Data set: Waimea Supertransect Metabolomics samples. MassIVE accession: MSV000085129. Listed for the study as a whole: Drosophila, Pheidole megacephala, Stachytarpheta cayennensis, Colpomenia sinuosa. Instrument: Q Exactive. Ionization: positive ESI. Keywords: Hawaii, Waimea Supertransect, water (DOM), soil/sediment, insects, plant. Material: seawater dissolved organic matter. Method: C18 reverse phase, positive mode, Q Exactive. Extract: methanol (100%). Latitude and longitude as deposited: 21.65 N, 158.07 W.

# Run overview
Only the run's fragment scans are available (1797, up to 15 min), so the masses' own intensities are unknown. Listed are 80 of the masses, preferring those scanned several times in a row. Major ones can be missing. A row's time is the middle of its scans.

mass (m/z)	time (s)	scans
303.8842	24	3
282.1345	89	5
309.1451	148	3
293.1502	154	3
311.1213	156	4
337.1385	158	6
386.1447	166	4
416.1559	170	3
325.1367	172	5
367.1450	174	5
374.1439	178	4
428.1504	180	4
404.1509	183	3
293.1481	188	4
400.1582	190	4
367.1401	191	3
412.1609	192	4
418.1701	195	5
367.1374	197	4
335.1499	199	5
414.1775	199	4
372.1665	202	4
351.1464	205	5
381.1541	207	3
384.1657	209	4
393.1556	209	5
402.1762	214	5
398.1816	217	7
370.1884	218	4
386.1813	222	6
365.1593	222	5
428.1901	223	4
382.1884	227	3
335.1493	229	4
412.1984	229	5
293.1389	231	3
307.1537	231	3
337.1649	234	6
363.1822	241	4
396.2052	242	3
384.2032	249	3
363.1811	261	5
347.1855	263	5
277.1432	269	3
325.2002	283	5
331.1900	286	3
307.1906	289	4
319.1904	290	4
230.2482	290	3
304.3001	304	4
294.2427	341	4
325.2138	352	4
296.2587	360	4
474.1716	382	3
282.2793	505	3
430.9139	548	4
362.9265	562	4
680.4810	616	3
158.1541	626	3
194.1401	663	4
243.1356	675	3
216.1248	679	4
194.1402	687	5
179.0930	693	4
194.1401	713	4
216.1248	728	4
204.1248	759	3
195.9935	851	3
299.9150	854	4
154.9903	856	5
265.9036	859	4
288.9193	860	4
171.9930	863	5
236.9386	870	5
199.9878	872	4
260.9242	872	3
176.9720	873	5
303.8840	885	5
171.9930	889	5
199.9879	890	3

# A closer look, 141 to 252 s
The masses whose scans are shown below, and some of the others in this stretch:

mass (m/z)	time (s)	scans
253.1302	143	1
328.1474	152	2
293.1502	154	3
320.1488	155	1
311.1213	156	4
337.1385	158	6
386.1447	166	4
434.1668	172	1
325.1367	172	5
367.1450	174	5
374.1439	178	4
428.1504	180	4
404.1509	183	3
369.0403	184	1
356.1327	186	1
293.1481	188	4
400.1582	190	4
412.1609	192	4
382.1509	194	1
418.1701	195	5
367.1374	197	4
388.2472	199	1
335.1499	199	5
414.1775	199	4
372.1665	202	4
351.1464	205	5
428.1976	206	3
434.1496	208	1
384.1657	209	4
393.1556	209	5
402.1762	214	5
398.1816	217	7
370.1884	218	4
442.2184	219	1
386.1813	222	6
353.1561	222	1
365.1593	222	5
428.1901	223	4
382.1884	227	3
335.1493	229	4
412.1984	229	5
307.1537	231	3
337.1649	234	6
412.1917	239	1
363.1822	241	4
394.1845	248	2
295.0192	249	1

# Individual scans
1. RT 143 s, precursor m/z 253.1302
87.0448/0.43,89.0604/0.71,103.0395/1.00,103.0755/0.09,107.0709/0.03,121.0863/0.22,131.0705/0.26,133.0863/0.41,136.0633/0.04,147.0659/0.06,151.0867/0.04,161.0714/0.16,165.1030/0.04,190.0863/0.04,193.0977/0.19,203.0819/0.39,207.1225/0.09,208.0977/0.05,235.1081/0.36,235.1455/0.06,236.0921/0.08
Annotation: Candidate ion formulas, none certain: C11H17N4O3+, score 0.58. Top candidate: [M+H]+ of C11H16N4O3. Assuming C11H17N4O3+: fragments: 193.0977 C10H13N2O2+, 165.1030 C9H13N2O+, 161.0714 C9H9N2O+, 151.0867 C8H11N2O+, 131.0705 C6H11O3+, 121.0863 C5H13O3+, 103.0755 C5H11O2+, 103.0395 C4H7O3+, 87.0448 C4H7O2+. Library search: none.

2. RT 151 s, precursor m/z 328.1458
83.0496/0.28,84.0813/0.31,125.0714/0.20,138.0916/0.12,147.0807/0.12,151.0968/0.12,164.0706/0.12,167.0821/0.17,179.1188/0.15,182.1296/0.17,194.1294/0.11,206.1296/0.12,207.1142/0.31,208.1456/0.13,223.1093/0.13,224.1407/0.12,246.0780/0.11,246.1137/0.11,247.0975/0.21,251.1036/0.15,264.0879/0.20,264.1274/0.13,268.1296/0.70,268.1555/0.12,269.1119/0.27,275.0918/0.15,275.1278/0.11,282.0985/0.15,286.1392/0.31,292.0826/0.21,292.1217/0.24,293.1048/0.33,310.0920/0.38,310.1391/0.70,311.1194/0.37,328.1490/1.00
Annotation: Precursor loses NH3 to 311.1194. Fragments with one fitting formula: 167.0821 C8H11N2O2+, 125.0714 C6H9N2O+, 84.0813 C5H10N+, 83.0496 C5H7O+. Often a marker: 84.0813 (lysine or pipecolate immonium); isomers are possible. No formula scored well. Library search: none.

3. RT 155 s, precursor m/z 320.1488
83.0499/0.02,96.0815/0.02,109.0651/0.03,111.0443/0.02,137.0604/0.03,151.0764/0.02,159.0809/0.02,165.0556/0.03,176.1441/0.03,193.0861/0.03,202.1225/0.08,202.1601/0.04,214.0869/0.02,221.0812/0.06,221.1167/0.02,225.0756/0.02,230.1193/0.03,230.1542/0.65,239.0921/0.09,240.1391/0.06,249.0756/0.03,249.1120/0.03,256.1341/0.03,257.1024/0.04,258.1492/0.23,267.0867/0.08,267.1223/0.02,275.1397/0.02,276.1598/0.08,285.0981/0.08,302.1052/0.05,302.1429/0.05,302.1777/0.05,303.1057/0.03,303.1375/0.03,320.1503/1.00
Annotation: Likely formula C17H21NO5 ([M+H]+, ion C17H22NO5+). (p = 0.85).
Annotated peaks: 109.0651: C7H9O+; 176.1441: C12H18N+; 193.0861: C11H13O3+; 202.1225: C13H16NO+; 202.1601: C14H20N+; 221.0812: C12H13O4+ (C5H9NO lost); 230.1193: C14H16NO2+ (C3H6O3 lost); 230.1542: C15H20NO+ (C2H2O4 lost); 239.0921: C12H15O5+ (C5H7N lost); 240.1391: C16H18NO+ (CH4O4 lost); 249.0756: C13H13O5+ (C4H9N lost); 256.1341: C16H18NO2+ (CH2O2 + H2O lost); 258.1492: C16H20NO2+ (CH2O3 lost); 276.1598: C16H22NO3+ (CO2 lost); 320.1503: C17H22NO5+ precursor

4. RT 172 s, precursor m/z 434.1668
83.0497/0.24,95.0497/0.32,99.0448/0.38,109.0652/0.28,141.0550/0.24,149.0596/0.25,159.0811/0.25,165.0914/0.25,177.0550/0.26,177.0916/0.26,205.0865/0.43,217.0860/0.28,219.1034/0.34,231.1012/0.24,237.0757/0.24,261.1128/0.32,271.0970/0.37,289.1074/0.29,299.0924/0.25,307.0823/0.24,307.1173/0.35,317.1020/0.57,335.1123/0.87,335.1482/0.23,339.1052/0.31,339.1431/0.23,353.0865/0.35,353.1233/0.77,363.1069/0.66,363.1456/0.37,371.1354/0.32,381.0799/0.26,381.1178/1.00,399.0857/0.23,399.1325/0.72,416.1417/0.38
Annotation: Tentative composition C18H28NO11+. (p = 0.68).
Annotated peaks: 83.0497: C5H7O+; 95.0497: C6H7O+; 99.0448: C5H7O2+; 109.0652: C7H9O+; 141.0550: C7H9O3+; 149.0596: C9H9O2+; 159.0811: C11H11O+; 165.0914: C10H13O2+; 177.0550: C10H9O3+; 177.0916: C11H13O2+; 205.0865: C12H13O3+; 217.0860: C13H13O3+; 219.1034: C13H15O3+; 237.0757: C12H13O5+; 261.1128: C15H17O4+; 271.0970: C16H15O4+; 289.1074: C16H17O5+; 299.0924: C17H15O5+; 307.0823: C15H15O7+; 317.1020: C17H17O6+; 335.1123: C17H19O7+; 353.0865: C16H17O9+; 353.1233: C17H21O8+; 371.1354: C17H23O9+ (CH5NO2 lost); 381.1178: C18H21O9+ (2 H2O + NH3 lost)

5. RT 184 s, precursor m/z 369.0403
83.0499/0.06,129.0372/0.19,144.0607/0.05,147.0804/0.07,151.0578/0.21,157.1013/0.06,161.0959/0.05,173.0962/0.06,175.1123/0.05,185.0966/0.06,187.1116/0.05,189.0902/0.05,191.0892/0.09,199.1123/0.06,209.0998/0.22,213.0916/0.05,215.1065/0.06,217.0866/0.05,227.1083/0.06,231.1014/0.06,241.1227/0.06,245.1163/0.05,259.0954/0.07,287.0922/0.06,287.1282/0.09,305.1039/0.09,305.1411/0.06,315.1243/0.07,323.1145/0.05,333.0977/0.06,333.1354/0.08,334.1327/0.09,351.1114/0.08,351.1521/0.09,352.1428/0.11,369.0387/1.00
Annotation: Fragments with one fitting formula: 157.1013 C12H13+, 83.0499 C5H7O+. No formula scored well. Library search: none.

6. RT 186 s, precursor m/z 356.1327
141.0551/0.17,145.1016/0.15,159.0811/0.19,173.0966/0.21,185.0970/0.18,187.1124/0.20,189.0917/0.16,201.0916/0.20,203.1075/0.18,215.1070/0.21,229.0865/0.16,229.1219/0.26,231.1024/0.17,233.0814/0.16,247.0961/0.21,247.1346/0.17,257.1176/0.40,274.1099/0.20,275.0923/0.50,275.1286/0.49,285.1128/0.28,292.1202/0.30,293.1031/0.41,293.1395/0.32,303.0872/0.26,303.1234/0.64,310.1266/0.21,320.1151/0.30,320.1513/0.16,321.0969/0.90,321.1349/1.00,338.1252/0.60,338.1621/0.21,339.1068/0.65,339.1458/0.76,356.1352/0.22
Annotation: Precursor loses NH3 to 339.1068, H2O + NH3 to 321.0969. Fragments with one fitting formula: 145.1016 C11H13+, 141.0551 C7H9O3+. No formula scored well. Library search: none.

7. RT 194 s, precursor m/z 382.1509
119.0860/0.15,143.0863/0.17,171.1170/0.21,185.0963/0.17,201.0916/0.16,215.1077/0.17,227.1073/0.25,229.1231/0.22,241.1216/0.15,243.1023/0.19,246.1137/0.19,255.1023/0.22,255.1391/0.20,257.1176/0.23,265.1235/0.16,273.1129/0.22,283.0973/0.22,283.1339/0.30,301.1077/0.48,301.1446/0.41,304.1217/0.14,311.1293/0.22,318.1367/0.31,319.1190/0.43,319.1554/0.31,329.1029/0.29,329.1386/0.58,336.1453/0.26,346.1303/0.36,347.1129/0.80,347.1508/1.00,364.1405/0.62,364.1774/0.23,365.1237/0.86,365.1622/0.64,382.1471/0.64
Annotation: Precursor loses H2O to 364.1405, 2 H2O to 346.1303, CH2O2 to 336.1453, CH2O2 + H2O to 318.1367. Fragments with one fitting formula: 171.1170 C13H15+, 143.0863 C11H11+, 119.0860 C9H11+. No formula scored well. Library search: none.

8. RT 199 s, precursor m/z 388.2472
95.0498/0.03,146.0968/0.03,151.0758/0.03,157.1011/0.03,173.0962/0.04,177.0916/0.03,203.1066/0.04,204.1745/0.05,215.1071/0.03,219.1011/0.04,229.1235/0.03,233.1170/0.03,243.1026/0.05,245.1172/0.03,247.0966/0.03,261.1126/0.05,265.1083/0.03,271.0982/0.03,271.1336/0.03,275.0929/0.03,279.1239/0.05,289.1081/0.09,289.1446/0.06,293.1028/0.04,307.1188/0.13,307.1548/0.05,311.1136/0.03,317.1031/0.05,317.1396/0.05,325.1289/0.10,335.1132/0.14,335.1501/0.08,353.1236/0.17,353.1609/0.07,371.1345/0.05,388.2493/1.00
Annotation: Fragments with one fitting formula: 157.1011 C12H13+, 146.0968 C10H12N+, 95.0498 C6H7O+. No formula scored well. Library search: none.

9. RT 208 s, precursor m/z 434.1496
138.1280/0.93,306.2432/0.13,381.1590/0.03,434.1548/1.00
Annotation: Fragments with one fitting formula: 138.1280 C9H16N+. Candidate ion formulas, none certain: C27H20N3O3+, score 0.15. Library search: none.

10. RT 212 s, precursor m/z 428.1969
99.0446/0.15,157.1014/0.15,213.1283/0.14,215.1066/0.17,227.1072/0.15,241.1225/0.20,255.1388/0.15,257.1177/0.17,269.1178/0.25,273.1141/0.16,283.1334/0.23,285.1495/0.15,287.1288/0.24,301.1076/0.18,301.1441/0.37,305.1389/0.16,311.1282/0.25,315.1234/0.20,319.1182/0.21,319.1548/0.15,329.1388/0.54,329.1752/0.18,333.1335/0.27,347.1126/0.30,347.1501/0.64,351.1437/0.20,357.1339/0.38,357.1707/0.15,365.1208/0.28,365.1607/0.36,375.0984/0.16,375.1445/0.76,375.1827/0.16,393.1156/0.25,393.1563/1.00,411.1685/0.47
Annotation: Reads as calcium adduct ion (CaC14H36N4O6S+). (p = 0.60)

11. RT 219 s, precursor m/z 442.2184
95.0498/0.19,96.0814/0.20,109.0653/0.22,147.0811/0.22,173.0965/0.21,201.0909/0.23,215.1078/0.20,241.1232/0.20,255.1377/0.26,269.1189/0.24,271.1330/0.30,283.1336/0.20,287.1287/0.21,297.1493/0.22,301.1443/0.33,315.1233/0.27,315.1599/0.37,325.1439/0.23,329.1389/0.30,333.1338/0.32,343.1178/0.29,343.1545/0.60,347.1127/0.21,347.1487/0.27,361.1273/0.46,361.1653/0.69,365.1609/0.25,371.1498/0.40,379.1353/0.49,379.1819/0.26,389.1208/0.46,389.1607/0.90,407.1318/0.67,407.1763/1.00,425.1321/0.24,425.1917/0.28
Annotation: Fragments with one fitting formula: 109.0653 C7H9O+, 96.0814 C6H10N+, 95.0498 C6H7O+. No formula scored well. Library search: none.

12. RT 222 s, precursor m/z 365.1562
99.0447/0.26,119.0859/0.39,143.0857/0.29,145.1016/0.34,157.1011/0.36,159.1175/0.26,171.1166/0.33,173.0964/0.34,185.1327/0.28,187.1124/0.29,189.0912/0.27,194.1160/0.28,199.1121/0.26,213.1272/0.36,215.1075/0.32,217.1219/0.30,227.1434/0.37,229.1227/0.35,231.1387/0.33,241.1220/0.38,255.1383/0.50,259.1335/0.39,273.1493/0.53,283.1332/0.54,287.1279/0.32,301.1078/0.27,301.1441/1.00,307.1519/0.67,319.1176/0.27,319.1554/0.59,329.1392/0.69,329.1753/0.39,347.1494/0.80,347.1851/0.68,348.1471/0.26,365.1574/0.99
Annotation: Fragments with one fitting formula: 159.1175 C12H15+, 157.1011 C12H13+, 145.1016 C11H13+, 143.0857 C11H11+, 119.0859 C9H11+, 99.0447 C5H7O2+. No formula scored well. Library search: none.

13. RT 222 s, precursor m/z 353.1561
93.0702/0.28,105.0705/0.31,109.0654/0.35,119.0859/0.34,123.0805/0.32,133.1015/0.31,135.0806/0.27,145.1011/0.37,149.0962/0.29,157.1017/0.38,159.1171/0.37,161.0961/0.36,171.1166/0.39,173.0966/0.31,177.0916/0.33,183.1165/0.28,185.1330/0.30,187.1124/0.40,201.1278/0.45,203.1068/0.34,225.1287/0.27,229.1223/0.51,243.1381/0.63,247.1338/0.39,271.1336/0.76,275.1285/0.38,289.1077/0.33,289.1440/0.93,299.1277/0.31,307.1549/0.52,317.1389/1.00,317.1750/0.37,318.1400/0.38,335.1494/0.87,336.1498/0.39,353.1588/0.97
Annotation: Tentative composition C16H26NaO7+. Another ion of the same compound would help confirm this. (p = 0.64).
Annotated peaks: 93.0702: C7H9+; 105.0705: C8H9+; 109.0654: C7H9O+; 119.0859: C9H11+; 123.0805: C8H11O+; 133.1015: C10H13+; 135.0806: C9H11O+; 145.1011: C11H13+; 149.0962: C10H13O+; 157.1017: C12H13+; 159.1171: C12H15+; 161.0961: C11H13O+; 171.1166: C13H15+; 173.0966: C12H13O+; 177.0916: C11H13O2+; 185.1330: C14H17+; 187.1124: C13H15O+; 201.1278: C14H17O+; 203.1068: C13H15O2+; 229.1223: C15H17O2+; 247.1338: C15H19O3+; 275.1285: C16H19O4+; 335.1494: C16H24NaO6+ (H2O lost); 353.1588: C16H26NaO7+ precursor

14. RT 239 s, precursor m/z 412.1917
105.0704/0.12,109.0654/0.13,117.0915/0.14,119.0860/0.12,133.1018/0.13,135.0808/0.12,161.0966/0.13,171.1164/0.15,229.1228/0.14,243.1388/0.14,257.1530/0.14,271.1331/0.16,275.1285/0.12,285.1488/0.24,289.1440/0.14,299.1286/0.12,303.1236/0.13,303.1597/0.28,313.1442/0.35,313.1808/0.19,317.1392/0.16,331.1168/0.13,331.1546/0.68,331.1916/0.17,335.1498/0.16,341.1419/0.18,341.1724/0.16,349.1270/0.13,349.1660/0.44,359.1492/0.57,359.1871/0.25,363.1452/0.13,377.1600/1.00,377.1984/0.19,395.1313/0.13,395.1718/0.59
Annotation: Fragments with one fitting formula: 135.0808 C9H11O+, 133.1018 C10H13+, 119.0860 C9H11+, 117.0915 C6H13O2+, 109.0654 C7H9O+, 105.0704 C8H9+. No formula scored well. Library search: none.

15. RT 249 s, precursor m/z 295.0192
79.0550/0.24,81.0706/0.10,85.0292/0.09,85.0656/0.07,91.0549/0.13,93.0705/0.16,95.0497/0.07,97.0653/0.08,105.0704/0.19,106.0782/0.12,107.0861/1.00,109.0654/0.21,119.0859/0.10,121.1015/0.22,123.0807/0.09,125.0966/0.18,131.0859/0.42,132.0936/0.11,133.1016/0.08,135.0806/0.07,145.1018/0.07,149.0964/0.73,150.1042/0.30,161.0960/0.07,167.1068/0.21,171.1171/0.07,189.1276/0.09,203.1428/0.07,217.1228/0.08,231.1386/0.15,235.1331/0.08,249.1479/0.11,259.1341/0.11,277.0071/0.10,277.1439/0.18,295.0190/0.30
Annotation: Fragments with one fitting formula: 93.0705 C7H9+, 91.0549 C7H7+, 85.0656 C5H9O+, 85.0292 C4H5O2+, 81.0706 C6H9+, 79.0550 C6H7+. No formula scored well. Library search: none.

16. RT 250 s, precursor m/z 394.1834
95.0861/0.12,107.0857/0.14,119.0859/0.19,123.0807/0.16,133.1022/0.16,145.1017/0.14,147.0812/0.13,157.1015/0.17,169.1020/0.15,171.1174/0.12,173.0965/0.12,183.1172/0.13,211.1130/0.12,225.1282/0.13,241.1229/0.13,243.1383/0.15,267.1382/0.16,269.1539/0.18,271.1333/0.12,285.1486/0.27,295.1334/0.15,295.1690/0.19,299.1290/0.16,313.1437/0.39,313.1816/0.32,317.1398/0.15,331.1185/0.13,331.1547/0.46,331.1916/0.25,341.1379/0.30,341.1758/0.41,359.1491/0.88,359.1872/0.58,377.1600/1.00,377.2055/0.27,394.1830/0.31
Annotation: Tentative composition C18H29NNaO7+. Another ion of the same compound would help confirm this. (p = 0.89).
Annotated peaks: 95.0861: C7H11+; 107.0857: C8H11+; 119.0859: C9H11+; 123.0807: C8H11O+; 133.1022: C10H13+; 145.1017: C11H13+; 147.0812: C10H11O+; 157.1015: C12H13+; 169.1020: C13H13+; 171.1174: C13H15+; 173.0965: C12H13O+; 183.1172: C14H15+; 211.1130: C15H15O+; 225.1282: C16H17O+; 241.1229: C16H17O2+; 243.1383: C16H19O2+; 271.1333: C17H19O3+; 285.1486: C16H22NaO3+; 299.1290: C18H19O4+; 317.1398: C18H21O5+; 377.1600: C18H26NaO7+ (NH3 lost); 394.1830: C18H29NNaO7+ precursor

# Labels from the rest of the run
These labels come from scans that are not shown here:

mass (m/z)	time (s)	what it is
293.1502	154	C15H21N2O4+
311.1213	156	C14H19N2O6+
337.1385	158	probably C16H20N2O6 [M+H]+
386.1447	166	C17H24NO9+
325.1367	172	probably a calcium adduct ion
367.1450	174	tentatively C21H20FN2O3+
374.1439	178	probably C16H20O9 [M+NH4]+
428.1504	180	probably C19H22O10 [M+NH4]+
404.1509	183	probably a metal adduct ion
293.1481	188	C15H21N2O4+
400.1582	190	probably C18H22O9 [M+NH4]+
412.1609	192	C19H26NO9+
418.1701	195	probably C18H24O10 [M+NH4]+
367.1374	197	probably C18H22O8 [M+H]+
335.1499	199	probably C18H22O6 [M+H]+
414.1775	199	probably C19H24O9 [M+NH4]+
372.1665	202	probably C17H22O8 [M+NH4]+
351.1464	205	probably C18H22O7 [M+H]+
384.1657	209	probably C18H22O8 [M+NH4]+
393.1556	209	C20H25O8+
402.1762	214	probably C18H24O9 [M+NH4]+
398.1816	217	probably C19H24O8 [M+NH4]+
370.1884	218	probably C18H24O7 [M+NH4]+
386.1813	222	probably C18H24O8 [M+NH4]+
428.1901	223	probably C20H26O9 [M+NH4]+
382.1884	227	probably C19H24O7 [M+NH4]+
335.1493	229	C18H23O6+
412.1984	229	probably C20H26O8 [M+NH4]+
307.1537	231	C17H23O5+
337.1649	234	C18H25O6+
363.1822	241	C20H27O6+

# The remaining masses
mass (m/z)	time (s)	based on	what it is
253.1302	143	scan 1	no label
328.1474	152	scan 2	no label
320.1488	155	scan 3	probably C17H21NO5 [M+H]+
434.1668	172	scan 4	tentatively C18H28NO11+
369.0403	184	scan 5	no label
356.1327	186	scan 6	no label
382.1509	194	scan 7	no label
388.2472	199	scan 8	no label
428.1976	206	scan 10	probably a calcium adduct ion
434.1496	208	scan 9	no label
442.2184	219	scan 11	no label
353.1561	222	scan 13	tentatively C16H26NaO7+
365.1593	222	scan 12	no label
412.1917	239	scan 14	no label
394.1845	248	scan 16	tentatively C18H29NNaO7+
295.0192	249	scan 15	no label